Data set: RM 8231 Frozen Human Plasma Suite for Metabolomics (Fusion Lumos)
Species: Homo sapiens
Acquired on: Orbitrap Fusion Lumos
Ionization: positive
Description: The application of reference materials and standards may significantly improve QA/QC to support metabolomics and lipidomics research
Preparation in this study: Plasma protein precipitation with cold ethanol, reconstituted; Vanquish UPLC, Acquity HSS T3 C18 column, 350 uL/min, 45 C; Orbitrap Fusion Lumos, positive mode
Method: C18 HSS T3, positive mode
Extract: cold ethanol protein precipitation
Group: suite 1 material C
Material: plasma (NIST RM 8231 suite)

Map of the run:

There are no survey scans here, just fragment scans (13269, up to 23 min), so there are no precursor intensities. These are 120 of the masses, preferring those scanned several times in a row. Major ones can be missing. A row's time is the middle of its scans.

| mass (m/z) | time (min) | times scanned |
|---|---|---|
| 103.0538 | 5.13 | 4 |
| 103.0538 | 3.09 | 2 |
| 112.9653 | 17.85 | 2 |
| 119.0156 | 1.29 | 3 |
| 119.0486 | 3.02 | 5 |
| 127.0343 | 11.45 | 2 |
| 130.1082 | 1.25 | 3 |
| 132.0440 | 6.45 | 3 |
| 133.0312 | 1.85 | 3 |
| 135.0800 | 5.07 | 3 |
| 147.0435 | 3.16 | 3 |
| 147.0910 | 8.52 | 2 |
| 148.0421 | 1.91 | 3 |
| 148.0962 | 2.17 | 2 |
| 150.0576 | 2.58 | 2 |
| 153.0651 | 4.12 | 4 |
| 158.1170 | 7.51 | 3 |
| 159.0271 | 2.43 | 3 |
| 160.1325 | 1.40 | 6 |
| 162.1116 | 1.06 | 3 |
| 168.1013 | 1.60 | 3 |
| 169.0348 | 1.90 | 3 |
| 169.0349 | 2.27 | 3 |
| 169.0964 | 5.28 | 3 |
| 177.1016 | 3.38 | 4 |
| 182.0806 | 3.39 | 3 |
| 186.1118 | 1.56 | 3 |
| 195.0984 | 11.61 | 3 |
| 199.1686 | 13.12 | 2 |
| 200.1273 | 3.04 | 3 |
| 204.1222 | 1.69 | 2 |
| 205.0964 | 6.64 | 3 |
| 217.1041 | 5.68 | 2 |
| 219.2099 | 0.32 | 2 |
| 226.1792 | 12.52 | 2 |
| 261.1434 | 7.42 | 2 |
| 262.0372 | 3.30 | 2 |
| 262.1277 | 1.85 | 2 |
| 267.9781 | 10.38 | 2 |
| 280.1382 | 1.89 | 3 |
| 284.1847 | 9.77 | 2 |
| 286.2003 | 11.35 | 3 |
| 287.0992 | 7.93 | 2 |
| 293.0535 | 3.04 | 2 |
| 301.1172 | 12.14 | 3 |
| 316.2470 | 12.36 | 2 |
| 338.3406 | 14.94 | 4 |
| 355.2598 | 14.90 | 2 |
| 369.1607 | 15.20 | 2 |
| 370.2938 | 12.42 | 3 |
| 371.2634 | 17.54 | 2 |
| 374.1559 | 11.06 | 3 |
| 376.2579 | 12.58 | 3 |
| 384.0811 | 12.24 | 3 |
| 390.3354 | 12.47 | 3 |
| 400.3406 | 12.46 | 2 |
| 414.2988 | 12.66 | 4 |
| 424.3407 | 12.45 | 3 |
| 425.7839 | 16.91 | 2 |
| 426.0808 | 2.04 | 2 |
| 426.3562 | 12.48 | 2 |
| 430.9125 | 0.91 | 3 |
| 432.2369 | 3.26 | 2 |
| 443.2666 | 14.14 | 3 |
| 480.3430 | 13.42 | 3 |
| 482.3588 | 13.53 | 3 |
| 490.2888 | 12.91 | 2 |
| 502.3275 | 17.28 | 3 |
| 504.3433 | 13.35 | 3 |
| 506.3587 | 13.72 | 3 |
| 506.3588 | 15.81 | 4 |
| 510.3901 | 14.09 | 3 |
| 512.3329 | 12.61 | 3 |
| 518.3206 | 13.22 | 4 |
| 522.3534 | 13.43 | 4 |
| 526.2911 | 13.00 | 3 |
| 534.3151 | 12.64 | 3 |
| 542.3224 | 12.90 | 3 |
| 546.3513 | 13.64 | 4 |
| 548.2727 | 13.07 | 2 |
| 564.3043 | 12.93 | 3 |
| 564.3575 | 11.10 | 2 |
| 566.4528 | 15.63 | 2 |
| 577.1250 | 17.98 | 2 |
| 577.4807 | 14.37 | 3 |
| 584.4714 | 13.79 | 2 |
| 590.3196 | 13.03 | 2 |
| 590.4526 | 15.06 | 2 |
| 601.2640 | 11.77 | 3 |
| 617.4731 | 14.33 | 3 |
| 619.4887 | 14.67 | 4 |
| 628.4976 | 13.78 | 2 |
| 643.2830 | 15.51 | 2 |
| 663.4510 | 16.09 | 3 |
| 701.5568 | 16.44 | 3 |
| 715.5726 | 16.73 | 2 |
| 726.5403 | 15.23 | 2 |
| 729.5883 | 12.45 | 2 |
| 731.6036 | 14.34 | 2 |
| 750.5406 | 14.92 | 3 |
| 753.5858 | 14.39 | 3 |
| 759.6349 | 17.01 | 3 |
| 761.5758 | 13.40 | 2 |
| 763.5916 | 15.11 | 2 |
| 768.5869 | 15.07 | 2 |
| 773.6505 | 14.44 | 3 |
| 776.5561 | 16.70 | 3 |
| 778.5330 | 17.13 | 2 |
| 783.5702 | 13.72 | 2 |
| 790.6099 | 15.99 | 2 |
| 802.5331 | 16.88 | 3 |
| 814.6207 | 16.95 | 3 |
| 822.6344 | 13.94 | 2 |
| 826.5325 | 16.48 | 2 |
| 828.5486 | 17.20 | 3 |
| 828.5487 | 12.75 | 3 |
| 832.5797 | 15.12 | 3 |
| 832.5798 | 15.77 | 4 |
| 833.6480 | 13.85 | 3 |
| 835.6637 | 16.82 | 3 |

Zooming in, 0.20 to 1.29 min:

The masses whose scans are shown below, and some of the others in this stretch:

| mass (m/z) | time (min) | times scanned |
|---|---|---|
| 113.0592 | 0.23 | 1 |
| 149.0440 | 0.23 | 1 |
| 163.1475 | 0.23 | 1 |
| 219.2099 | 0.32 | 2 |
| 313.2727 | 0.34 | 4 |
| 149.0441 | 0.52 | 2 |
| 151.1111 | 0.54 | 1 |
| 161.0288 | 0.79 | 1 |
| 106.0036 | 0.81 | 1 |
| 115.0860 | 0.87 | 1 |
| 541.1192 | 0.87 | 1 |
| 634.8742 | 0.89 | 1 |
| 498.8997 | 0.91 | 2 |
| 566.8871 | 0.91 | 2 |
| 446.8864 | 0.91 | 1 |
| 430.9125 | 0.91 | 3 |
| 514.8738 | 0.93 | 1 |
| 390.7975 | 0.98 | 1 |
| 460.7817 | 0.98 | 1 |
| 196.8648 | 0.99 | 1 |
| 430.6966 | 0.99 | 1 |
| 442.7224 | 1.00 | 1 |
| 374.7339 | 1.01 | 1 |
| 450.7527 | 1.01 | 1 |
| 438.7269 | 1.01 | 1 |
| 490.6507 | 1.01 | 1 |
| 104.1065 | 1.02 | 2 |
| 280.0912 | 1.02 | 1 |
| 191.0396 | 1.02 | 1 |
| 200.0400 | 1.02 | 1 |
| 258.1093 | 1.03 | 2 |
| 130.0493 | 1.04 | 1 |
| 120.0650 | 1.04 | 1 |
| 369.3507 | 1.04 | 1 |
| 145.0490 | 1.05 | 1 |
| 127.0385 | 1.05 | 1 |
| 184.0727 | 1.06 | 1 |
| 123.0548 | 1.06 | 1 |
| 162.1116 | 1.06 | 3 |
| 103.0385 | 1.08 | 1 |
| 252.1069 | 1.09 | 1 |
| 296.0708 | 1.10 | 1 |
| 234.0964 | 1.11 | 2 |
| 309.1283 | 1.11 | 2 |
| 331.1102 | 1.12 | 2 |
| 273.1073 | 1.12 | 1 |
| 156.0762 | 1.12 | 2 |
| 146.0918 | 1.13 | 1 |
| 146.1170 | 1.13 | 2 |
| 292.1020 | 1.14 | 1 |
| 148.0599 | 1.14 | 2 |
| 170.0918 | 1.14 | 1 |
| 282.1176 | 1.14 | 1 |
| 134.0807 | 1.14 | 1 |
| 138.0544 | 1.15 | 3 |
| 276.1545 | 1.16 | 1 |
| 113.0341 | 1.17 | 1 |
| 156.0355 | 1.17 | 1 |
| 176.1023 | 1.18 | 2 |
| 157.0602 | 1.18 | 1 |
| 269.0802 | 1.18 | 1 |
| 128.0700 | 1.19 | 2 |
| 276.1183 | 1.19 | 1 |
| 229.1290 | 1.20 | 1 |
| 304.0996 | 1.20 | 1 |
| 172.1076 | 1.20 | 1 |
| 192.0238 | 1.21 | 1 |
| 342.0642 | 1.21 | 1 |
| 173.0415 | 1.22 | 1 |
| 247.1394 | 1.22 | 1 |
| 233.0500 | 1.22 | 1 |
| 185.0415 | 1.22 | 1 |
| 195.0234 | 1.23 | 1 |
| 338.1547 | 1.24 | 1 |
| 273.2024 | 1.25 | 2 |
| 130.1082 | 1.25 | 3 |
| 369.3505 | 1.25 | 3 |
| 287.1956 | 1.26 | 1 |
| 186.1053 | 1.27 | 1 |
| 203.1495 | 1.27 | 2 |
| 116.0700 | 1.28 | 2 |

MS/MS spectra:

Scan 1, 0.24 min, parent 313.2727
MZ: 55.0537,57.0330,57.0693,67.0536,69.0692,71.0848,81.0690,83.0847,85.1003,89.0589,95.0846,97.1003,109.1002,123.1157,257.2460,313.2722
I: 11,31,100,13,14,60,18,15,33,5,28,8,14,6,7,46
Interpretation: Likely the lipid MG 16:0 (C19H38O4, [M+H-H2O]+). Confidence 0.87.
Peak formulas, by exact mass: 55.0537 C4H7+; 57.0330 C3H5O+; 57.0693 C4H9+; 67.0536 C5H7+; 69.0692 C5H9+; 71.0848 C5H11+; 81.0690 C6H9+; 83.0847 C6H11+; 85.1003 C6H13+; 95.0846 C7H11+; 97.1003 C7H13+; 109.1002 C8H13+; 123.1157 C9H15+; 257.2460 C16H33O2+; 313.2722 precursor

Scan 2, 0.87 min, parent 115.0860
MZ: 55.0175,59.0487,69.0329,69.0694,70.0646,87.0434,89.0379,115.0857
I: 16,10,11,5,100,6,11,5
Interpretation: Likely formula C5H10N2O ([M+H]+, ion C5H11N2O+). Confidence 0.85. Class: Carboxylic acids and derivatives.
Possible structures (probability): 3-aminopiperidin-2-one, NC1CCCNC1=O as [M+H]+ (0.37); prolinamide, NC(=O)C1CCCN1 as [M+H]+ (0.06); Ornithine, NCCCC(N)C(=O)O as [M+H-H2O]+ (0.05); other (0.52)
Peak formulas, by exact mass: 55.0175 C3H3O+; 59.0487 C3H7O+; 69.0329 C4H5O+; 70.0646 C4H8N+; 115.0857 precursor

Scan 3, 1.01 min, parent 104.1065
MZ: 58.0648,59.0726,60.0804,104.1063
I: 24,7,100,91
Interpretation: The ion is C5H14NO+. May be an in-source fragment. Confidence 1.00.
Peak formulas, by exact mass: 58.0648 C3H8N+; 60.0804 C3H10N+; 104.1063 precursor

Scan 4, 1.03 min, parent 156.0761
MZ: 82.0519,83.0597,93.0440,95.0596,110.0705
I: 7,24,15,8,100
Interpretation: histidine, C6H9N3O2, [M+H]+, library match (level 2). SMILES C(=O)(O)C(N)Cc1c[nH]cn1 No standard was run, so an isomer is possible. (Organic acids and derivatives > Carboxylic acids and derivatives).
Peak formulas, by exact mass: 83.0597 C4H7N2+; 93.0440 C5H5N2+; 95.0596 C5H7N2+; 110.0705 C5H8N3+ histidine immonium

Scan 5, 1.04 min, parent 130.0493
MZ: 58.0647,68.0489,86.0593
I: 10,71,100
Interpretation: The ion is C5H8NO3+. Confidence 0.99.
Peak formulas, by exact mass: 58.0647 C3H8N+; 68.0489 C4H6N+; 86.0593 C4H8NO+

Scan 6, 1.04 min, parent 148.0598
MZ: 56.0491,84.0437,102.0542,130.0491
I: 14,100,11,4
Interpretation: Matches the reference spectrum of glutamic acid. Formula C5H9NO4, ion [M+H]+, structure NC(CCC(=O)O)C(=O)O. Compound class: Organic acids and derivatives > Carboxylic acids and derivatives.
Peak formulas, by exact mass: 56.0491 C3H6N+; 84.0437 C4H6NO+; 102.0542 C4H8NO2+; 130.0491 C5H8NO3+

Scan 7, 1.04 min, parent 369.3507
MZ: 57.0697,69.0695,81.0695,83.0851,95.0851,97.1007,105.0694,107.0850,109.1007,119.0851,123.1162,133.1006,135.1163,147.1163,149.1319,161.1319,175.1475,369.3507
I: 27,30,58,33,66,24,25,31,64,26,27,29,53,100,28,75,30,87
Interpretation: The ion is C27H45+. Confidence 1.00. Class: Steroids and steroid derivatives.
Possible structures (probability): Cholestan-3-One, CC(C)CCCC(C)C1CCC2C3CCC4CC(=O)CCC4(C)C3CCC12C as [M+H-H2O]+ (0.18); 5-beta-cholestan-3-beta,6-beta-diol, CC(C)CCCC(C)C1CCC2C3CC(O)C4CC(O)CCC4(C)C3CCC12C as [M+H-2H2O]+ (0.07); 5beta-cholestane-3alpha,7alpha-diol, CC(C)CCCC(C)C1CCC2C3C(O)CC4CC(O)CCC4(C)C3CCC12C as [M+H-2H2O]+ (0.06); 5alpha-Hydroxycholesterol, CC(C)CCCC(C)C1CCC2C3CCC4(O)CC(O)CCC4(C)C3CCC12C as [M+H-2H2O]+ (0.06); CC(C)CCCC(C)C1CCC2C3CCC4CC(O)CC(O)C4(C)C3CCC12C as [M+H-2H2O]+ (0.05); other (0.58)
Peak formulas, by exact mass: 57.0697 C4H9+; 69.0695 C5H9+; 81.0695 C6H9+; 83.0851 C6H11+; 95.0851 C7H11+; 97.1007 C7H13+; 105.0694 C8H9+; 107.0850 C8H11+; 109.1007 C8H13+; 119.0851 C9H11+; 123.1162 C9H15+; 133.1006 C10H13+; 135.1163 C10H15+; 147.1163 C11H15+; 149.1319 C11H17+; 161.1319 C12H17+; 175.1475 C13H19+; 369.3507 precursor

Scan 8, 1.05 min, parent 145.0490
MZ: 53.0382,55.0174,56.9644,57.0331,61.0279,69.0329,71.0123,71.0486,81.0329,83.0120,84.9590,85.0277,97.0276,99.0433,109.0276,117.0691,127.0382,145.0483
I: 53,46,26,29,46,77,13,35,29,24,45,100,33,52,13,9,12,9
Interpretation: The ion is C6H9O4+. Confidence 1.00.
Peak formulas, by exact mass: 53.0382 C4H5+; 55.0174 C3H3O+; 57.0331 C3H5O+; 61.0279 C2H5O2+; 69.0329 C4H5O+; 71.0123 C3H3O2+; 71.0486 C4H7O+; 81.0329 C5H5O+; 83.0120 C4H3O2+; 85.0277 C4H5O2+; 97.0276 C5H5O2+; 99.0433 C5H7O2+; 109.0276 C6H5O2+; 127.0382 C6H7O3+; 145.0483 precursor

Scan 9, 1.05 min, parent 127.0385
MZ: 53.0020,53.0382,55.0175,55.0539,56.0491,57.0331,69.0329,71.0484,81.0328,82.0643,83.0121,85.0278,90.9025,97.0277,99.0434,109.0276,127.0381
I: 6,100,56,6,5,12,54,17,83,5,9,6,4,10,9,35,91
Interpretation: The ion is C6H7O3+. Confidence 1.00.
Peak formulas, by exact mass: 53.0020 C3HO+; 53.0382 C4H5+; 55.0175 C3H3O+; 55.0539 C4H7+; 57.0331 C3H5O+; 69.0329 C4H5O+; 71.0484 C4H7O+; 81.0328 C5H5O+; 83.0121 C4H3O2+; 85.0278 C4H5O2+; 97.0277 C5H5O2+; 99.0434 C5H7O2+; 109.0276 C6H5O2+; 127.0381 precursor

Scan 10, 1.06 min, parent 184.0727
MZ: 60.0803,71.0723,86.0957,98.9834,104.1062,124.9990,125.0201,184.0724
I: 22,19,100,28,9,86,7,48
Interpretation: The ion is C7H15KNO2+. This ion alone may not settle the call. Confidence 0.98.
Peak formulas, by exact mass: 60.0803 C3H10N+; 86.0957 C5H12N+; 98.9834 C2H4KO2+; 104.1062 C5H14NO+; 124.9990 C4H6KO2+; 184.0724 precursor

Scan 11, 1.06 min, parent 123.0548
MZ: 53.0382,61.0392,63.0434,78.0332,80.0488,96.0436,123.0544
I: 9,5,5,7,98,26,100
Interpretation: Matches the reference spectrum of Nicotinamide. Formula C6H6N2O, ion [M+H]+, structure NC(=O)c1cccnc1. (Organoheterocyclic compounds > Pyridines and derivatives).
Peak formulas, by exact mass: 53.0382 C4H5+; 78.0332 C5H4N+; 80.0488 C5H6N+; 96.0436 C5H6NO+; 123.0544 precursor

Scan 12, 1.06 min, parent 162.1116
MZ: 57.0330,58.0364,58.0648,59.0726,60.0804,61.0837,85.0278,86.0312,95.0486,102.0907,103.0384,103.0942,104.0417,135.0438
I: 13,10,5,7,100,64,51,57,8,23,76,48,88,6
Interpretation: The ion is C7H16NO3+. Confidence 1.00.
Peak formulas, by exact mass: 57.0330 C3H5O+; 58.0648 C3H8N+; 60.0804 C3H10N+; 85.0278 C4H5O2+; 95.0486 C6H7O+; 102.0907 C5H12NO+; 103.0384 C4H7O3+

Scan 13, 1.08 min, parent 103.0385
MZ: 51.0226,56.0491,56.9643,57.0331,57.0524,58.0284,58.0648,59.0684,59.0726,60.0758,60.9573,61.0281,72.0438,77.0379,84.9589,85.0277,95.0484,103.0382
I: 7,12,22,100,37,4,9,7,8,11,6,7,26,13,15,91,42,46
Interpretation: The ion is C4H7O3+. May be an in-source fragment. Confidence 0.97.
Peak formulas, by exact mass: 57.0331 C3H5O+; 61.0281 C2H5O2+; 85.0277 C4H5O2+; 103.0382 precursor

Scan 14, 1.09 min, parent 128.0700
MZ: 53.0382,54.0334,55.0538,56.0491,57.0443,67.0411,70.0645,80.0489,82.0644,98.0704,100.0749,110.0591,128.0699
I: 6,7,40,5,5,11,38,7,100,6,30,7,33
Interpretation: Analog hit: N-Methylvaline | CNC(C(=O)O)C(C)C | [M+H]+ | delta -4.0313 | -H4. That gives C6H9NO2 ([M+H]+). Treat the relationship as a lead only.
Peak formulas, by exact mass: 53.0382 C4H5+; 55.0538 C4H7+; 56.0491 C3H6N+; 70.0645 C4H8N+; 82.0644 C5H8N+; 128.0699 precursor

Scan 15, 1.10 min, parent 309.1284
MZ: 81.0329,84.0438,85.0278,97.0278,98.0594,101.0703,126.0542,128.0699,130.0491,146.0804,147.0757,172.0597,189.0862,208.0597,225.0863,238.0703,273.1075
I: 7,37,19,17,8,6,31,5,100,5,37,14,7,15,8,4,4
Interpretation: Likely formula C11H20N2O8 ([M+H]+, ion C11H21N2O8+). Confidence 0.98. Class: Carboxylic acids and derivatives.
Possible structures for C11H20N2O8 [M+H]+ (probability): NC(=O)CCC(NCC1(O)OCC(O)C(O)C1O)C(=O)O (0.12); NC(=O)CCC(NCC(=O)C(O)C(O)C(O)CO)C(=O)O (0.10); NC(=O)CCC(NC(C=O)C(O)C(O)C(O)CO)C(=O)O (in silico) (0.09); NC(=O)CCC(NC1OC(CO)C(O)C(O)C1O)C(=O)O (0.05); other (0.64)
Peak formulas, by exact mass: 81.0329 C5H5O+; 84.0438 C4H6NO+; 85.0278 C4H5O2+; 97.0278 C5H5O2+; 98.0594 C5H8NO+; 101.0703 C4H9N2O+; 126.0542 C6H8NO2+; 128.0699 C6H10NO2+; 130.0491 C5H8NO3+; 146.0804 C6H12NO3+; 147.0757 C5H11N2O3+; 172.0597 C7H10NO4+; 189.0862 C7H13N2O4+; 208.0597 C10H10NO4+; 225.0863 C10H13N2O4+; 238.0703 C11H12NO5+

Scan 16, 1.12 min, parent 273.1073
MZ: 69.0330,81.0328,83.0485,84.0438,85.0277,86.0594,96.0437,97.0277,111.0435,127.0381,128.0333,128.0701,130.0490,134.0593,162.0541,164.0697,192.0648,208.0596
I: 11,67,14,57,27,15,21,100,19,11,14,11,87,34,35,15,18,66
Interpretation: Appears at about the same time as scan 15, and together they fit one molecule, C11H20N2O8, as [M+H]+ there and [M+H-2H2O]+ here. The ion is then C11H17N2O6+.
Peak formulas, by exact mass: 69.0330 C4H5O+; 81.0328 C5H5O+; 83.0485 C5H7O+; 84.0438 C4H6NO+; 85.0277 C4H5O2+; 86.0594 C4H8NO+; 96.0437 C5H6NO+; 97.0277 C5H5O2+; 111.0435 C6H7O2+; 127.0381 C6H7O3+; 128.0333 C5H6NO3+; 128.0701 C6H10NO2+; 130.0490 C5H8NO3+; 134.0593 C8H8NO+; 162.0541 C9H8NO2+; 164.0697 C9H10NO2+; 192.0648 C10H10NO3+; 208.0596 C10H10NO4+

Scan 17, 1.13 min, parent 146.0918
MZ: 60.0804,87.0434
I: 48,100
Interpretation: The ion is C5H12N3O2+. Confidence 1.00.
Possible structures for C5H11N3O2 [M+H]+ (probability): 4-guanidinobutanoic acid, NC(N)=NCCCC(=O)O (0.26); other (0.74)
Peak formulas, by exact mass: 60.0804 C3H10N+; 87.0434 C4H7O2+

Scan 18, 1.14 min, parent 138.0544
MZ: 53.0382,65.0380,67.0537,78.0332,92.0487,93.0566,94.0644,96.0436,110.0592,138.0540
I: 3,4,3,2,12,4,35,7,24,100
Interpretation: The ion is C7H8NO2+. Confidence 1.00. Class: Pyridines and derivatives.
Peak formulas, by exact mass: 53.0382 C4H5+; 65.0380 C5H5+; 67.0537 C5H7+; 78.0332 C5H4N+; 92.0487 C6H6N+; 93.0566 C6H7N+•; 94.0644 C6H8N+; 96.0436 C5H6NO+; 110.0592 C6H8NO+; 138.0540 precursor

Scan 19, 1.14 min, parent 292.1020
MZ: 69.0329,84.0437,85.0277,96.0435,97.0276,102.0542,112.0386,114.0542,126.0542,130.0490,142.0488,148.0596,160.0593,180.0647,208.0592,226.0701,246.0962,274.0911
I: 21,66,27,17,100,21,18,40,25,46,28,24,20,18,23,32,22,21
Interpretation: The ion is C11H18NO8+. Confidence 1.00. Class: Carboxylic acids and derivatives.
Peak formulas, by exact mass: 69.0329 C4H5O+; 84.0437 C4H6NO+; 85.0277 C4H5O2+; 96.0435 C5H6NO+; 97.0276 C5H5O2+; 102.0542 C4H8NO2+; 112.0386 C5H6NO2+; 114.0542 C5H8NO2+; 126.0542 C6H8NO2+; 130.0490 C5H8NO3+; 142.0488 C6H8NO3+; 148.0596 C5H10NO4+; 160.0593 C6H10NO4+; 180.0647 C9H10NO3+; 208.0592 C10H10NO4+; 226.0701 C10H12NO5+; 246.0962 C10H16NO6+; 274.0911 C11H16NO7+

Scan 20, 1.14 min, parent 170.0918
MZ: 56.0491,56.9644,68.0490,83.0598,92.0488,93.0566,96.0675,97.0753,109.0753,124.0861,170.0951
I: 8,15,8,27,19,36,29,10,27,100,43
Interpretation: Level 3: C7H11N3O2 | [M+H]+ | 3-methylhistidine or isomer | Cn1cncc1CC(N)C(=O)O The spectrum does not separate it from alpha-Methylhistidine (CC(N)(Cc1c[nH]cn1)C(=O)O). Class: Organic acids and derivatives / Carboxylic acids and derivatives.
Peak formulas, by exact mass: 56.0491 C3H6N+; 68.0490 C4H6N+; 83.0598 C4H7N2+; 97.0753 C5H9N2+; 109.0753 C6H9N2+; 124.0861 C6H10N3+

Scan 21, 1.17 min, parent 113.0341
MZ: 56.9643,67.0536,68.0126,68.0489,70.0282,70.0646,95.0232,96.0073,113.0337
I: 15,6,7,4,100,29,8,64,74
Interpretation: [M+H]+ of C4H4N2O2. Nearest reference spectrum Uracil, O=c1cc[nH]c(=O)[nH]1; the fit is partial, so an isomer is as likely. Belongs to Organoheterocyclic compounds > Diazines.
Peak formulas, by exact mass: 68.0126 C3H2NO+; 70.0282 C3H4NO+; 95.0232 C4H3N2O+; 96.0073 C4H2NO2+; 113.0337 precursor

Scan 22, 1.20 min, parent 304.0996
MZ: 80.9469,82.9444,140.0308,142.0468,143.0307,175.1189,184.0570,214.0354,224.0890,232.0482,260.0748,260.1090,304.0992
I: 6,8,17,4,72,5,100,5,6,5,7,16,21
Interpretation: Likely formula C10H19NO8 ([M+Na]+, ion C10H19NNaO8+). Confidence 0.98.
Possible structures for C10H19NO8 [M+Na]+ (probability): CC(O)C(NC(C=O)C(O)C(O)C(O)CO)C(=O)O (in silico) (0.21); other (0.79)
Peak formulas, by exact mass: 140.0308 C4H7NNaO3+; 142.0468 C4H9NNaO3+; 143.0307 C4H8NaO4+; 184.0570 C6H11NNaO4+; 260.1090 C9H19NNaO6+; 304.0992 precursor

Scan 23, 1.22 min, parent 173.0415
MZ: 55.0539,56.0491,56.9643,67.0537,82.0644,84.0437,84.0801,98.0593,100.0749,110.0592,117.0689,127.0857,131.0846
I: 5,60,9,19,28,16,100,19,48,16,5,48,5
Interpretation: No annotation.

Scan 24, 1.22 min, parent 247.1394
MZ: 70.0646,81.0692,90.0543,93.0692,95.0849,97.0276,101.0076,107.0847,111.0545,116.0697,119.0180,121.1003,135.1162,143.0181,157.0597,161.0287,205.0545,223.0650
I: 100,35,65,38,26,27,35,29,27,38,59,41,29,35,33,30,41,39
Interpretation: The ion is C9H19N4O4+. This ion alone may not settle the call. Confidence 0.91.
Peak formulas, by exact mass: 70.0646 C4H8N+; 81.0692 C6H9+; 90.0543 C3H8NO2+; 93.0692 C7H9+; 95.0849 C7H11+; 97.0276 C5H5O2+; 111.0545 C5H7N2O+; 116.0697 C5H10NO2+; 157.0597 C6H9N2O3+

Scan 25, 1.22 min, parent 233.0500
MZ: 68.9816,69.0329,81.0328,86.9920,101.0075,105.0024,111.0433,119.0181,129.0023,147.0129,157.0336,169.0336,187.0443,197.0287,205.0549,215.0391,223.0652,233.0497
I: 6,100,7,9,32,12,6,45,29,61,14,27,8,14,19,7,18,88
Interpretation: Losses from the precursor: CO to 205.0549, 2 H2O to 197.0287, CH2O2 + H2O to 169.0336, C5H8O4 to 101.0075.

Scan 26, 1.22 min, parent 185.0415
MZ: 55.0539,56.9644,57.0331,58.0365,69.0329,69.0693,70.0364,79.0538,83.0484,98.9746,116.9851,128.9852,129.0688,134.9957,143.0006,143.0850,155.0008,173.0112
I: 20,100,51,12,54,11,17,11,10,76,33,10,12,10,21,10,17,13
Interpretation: Best ion formula, uncertain: C6H10NaO5+. This ion alone may not settle the call. Some main peaks are unassigned, so the spectrum may be mixed.

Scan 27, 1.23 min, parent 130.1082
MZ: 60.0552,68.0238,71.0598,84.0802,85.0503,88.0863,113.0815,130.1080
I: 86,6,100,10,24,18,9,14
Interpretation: The ion is C4H12N5+. Confidence 1.00. Class: Organonitrogen compounds.
Peak formulas, by exact mass: 71.0598 C3H7N2+; 88.0863 C3H10N3+; 113.0815 C4H9N4+; 130.1080 precursor

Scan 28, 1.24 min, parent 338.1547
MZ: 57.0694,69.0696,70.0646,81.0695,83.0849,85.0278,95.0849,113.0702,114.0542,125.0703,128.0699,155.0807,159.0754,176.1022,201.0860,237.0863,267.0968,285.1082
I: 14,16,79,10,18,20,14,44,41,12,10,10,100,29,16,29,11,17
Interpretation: Likely formula C12H23N3O8 ([M+H]+, ion C12H24N3O8+). Confidence 0.96. Class: Carboxylic acids and derivatives.
Possible structures for C12H23N3O8 [M+H]+ (probability): NC(=O)NCCCC(NC1OC(CO)C(O)C(O)C1O)C(=O)O (0.41); NC(=O)NCCCC(NC1(CO)OC(CO)C(O)C1O)C(=O)O (0.05); NC(=O)NCCCC(NCC1(O)OC(CO)C(O)C1O)C(=O)O (in silico) (0.03); other (0.51)
Peak formulas, by exact mass: 57.0694 C4H9+; 69.0696 C5H9+; 70.0646 C4H8N+; 81.0695 C6H9+; 83.0849 C6H11+; 85.0278 C4H5O2+; 95.0849 C7H11+; 113.0702 C5H9N2O+; 114.0542 C5H8NO2+; 125.0703 C6H9N2O+; 128.0699 C6H10NO2+; 155.0807 C7H11N2O2+; 159.0754 C6H11N2O3+; 176.1022 C6H14N3O3+; 201.0860 C8H13N2O4+

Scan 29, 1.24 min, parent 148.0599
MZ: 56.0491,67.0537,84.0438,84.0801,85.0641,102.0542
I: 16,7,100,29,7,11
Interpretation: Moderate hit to glutamic acid, NC(CCC(=O)O)C(=O)O; C5H9NO4 as [M+H]+. The formula is firmer than the structure. (Organic acids and derivatives > Carboxylic acids and derivatives).
Peak formulas, by exact mass: 56.0491 C3H6N+; 84.0438 C4H6NO+; 102.0542 C4H8NO2+

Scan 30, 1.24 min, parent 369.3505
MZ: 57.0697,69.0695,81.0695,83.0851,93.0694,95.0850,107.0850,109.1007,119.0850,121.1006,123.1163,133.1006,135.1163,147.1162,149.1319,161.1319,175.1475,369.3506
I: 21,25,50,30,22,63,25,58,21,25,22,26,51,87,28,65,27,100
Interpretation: The ion is C27H45+. Confidence 1.00. Class: Steroids and steroid derivatives.
Possible structures (probability): Cholestan-3-One, CC(C)CCCC(C)C1CCC2C3CCC4CC(=O)CCC4(C)C3CCC12C as [M+H-H2O]+ (0.18); 5-beta-cholestan-3-beta,6-beta-diol, CC(C)CCCC(C)C1CCC2C3CC(O)C4CC(O)CCC4(C)C3CCC12C as [M+H-2H2O]+ (0.07); 5beta-cholestane-3alpha,7alpha-diol, CC(C)CCCC(C)C1CCC2C3C(O)CC4CC(O)CCC4(C)C3CCC12C as [M+H-2H2O]+ (0.06); 5alpha-Hydroxycholesterol, CC(C)CCCC(C)C1CCC2C3CCC4(O)CC(O)CCC4(C)C3CCC12C as [M+H-2H2O]+ (0.06); CC(C)CCCC(C)C1CCC2C3CCC4CC(O)CC(O)C4(C)C3CCC12C as [M+H-2H2O]+ (0.05); other (0.58)
Peak formulas, by exact mass: 57.0697 C4H9+; 69.0695 C5H9+; 81.0695 C6H9+; 83.0851 C6H11+; 93.0694 C7H9+; 95.0850 C7H11+; 107.0850 C8H11+; 109.1007 C8H13+; 119.0850 C9H11+; 121.1006 C9H13+; 123.1163 C9H15+; 133.1006 C10H13+; 135.1163 C10H15+; 147.1162 C11H15+; 149.1319 C11H17+; 161.1319 C12H17+; 175.1475 C13H19+; 369.3506 precursor

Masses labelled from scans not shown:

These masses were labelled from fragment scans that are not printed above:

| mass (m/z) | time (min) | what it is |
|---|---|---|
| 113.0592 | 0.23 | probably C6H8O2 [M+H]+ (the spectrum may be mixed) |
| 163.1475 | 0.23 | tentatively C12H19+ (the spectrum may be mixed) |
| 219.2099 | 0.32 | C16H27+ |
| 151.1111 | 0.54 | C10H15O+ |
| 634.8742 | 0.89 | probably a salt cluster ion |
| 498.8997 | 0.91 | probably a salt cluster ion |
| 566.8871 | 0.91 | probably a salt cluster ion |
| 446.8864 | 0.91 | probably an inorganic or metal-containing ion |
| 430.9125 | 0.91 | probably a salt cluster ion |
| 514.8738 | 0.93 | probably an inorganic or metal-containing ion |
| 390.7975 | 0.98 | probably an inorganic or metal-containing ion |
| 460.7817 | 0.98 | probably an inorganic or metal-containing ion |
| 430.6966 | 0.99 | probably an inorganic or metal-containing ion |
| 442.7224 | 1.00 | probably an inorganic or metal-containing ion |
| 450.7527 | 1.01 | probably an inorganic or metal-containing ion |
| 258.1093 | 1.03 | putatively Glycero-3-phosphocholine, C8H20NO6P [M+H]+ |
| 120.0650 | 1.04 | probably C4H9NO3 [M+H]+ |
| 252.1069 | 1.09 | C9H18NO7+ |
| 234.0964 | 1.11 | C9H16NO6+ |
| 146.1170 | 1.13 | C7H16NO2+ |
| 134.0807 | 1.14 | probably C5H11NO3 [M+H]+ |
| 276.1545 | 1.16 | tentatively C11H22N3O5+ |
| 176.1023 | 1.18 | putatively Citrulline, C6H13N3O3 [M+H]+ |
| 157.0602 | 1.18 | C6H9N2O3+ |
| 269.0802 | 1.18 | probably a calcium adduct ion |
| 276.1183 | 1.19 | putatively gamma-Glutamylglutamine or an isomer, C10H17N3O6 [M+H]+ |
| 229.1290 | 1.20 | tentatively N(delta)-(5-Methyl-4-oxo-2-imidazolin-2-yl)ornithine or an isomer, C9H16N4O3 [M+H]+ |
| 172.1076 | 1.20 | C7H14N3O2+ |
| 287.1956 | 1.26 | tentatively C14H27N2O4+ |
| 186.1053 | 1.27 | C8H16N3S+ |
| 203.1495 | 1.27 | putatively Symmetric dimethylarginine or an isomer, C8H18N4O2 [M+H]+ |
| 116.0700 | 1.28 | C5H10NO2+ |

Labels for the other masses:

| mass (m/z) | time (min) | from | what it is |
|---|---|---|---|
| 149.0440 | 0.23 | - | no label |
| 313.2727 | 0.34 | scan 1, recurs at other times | likely MG 16:0, C19H38O4 [M+H-H2O]+ (perhaps background, or a peak's tail) |
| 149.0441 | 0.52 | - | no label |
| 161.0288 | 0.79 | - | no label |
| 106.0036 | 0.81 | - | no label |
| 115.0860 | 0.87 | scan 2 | probably C5H10N2O [M+H]+ |
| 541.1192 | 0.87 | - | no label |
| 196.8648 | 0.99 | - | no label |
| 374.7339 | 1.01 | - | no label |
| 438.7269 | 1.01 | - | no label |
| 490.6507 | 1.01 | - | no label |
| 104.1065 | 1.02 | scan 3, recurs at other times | C5H14NO+ (perhaps background, or a peak's tail) |
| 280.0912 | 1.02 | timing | probably [M+Na]+ of the molecule that gives 258.1093 (putatively Glycero-3-phosphocholine) |
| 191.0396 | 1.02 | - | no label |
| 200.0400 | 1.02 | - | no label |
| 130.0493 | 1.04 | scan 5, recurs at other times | C5H8NO3+ (perhaps background, or a peak's tail) |
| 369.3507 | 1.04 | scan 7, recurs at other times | C27H45+ (perhaps background, or a peak's tail) |
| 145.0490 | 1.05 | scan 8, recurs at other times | C6H9O4+ (perhaps background, or a peak's tail) |
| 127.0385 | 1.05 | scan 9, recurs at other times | C6H7O3+ (perhaps background, or a peak's tail) |
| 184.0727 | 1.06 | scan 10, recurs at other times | probably C7H15KNO2+ (perhaps background, or a peak's tail) |
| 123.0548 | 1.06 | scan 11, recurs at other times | putatively Nicotinamide, C6H6N2O [M+H]+ (perhaps background, or a peak's tail) |
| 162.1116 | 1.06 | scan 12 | C7H16NO3+ |
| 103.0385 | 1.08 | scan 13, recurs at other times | probably C4H7O3+ (perhaps background, or a peak's tail) |
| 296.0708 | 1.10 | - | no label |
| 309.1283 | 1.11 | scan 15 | probably C11H20N2O8 [M+H]+ |
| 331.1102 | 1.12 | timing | probably [M+Na]+ of the molecule that gives 309.1283 (C11H20N2O8) |
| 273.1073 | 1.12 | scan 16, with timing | probably [M+H-2H2O]+ of the molecule that gives 309.1283 (C11H20N2O8) |
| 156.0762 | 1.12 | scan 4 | putatively histidine, C6H9N3O2 [M+H]+ |
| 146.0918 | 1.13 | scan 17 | C5H12N3O2+ |
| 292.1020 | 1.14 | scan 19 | C11H18NO8+ |
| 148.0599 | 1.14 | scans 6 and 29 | putatively glutamic acid, C5H9NO4 [M+H]+ |
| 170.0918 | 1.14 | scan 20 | tentatively 3-methylhistidine or an isomer, C7H11N3O2 [M+H]+ |
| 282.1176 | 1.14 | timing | probably [M+H]+ of the molecule that gives 304.0996 (C10H19NO8) |
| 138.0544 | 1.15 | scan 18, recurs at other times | C7H8NO2+ (perhaps background, or a peak's tail) |
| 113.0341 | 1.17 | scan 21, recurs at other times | tentatively Uracil or an isomer, C4H4N2O2 [M+H]+ (perhaps background, or a peak's tail) |
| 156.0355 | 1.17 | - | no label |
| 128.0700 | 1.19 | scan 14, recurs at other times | probably C6H9NO2 [M+H]+ (perhaps background, or a peak's tail) |
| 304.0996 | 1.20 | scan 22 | probably C10H19NO8 [M+Na]+ |
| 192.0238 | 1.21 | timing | probably [M+2Na-H]+ of the molecule that gives 148.0599 (putatively glutamic acid) |
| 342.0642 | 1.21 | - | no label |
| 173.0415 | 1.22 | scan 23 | no label |
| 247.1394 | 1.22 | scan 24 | probably C9H19N4O4+ |
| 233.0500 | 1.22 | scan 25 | no label |
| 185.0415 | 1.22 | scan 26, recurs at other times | tentatively C6H10NaO5+ (the spectrum may be mixed) (perhaps background, or a peak's tail) |
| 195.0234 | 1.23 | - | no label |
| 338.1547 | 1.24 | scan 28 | probably C12H23N3O8 [M+H]+ |
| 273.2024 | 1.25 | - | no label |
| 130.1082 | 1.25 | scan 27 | C4H12N5+ |
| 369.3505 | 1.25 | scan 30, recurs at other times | C27H45+ (perhaps background, or a peak's tail) |

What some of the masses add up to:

- At 1.03 min, 2 masses probably come from one molecule, putatively Glycero-3-phosphocholine (C8H20NO6P): 258.1093 [M+H]+ and 280.0912 [M+Na]+.
- At 1.11 min, 3 masses probably come from one molecule, C11H20N2O8: 309.1283 [M+H]+, 331.1102 [M+Na]+ and 273.1073 [M+H-2H2O]+.
- At 1.14 min, 2 masses probably come from one molecule, putatively glutamic acid (C5H9NO4): 148.0599 [M+H]+ and 192.0238 [M+2Na-H]+.
- At 1.20 min, 2 masses probably come from one molecule, C10H19NO8: 304.0996 [M+Na]+ and 282.1176 [M+H]+.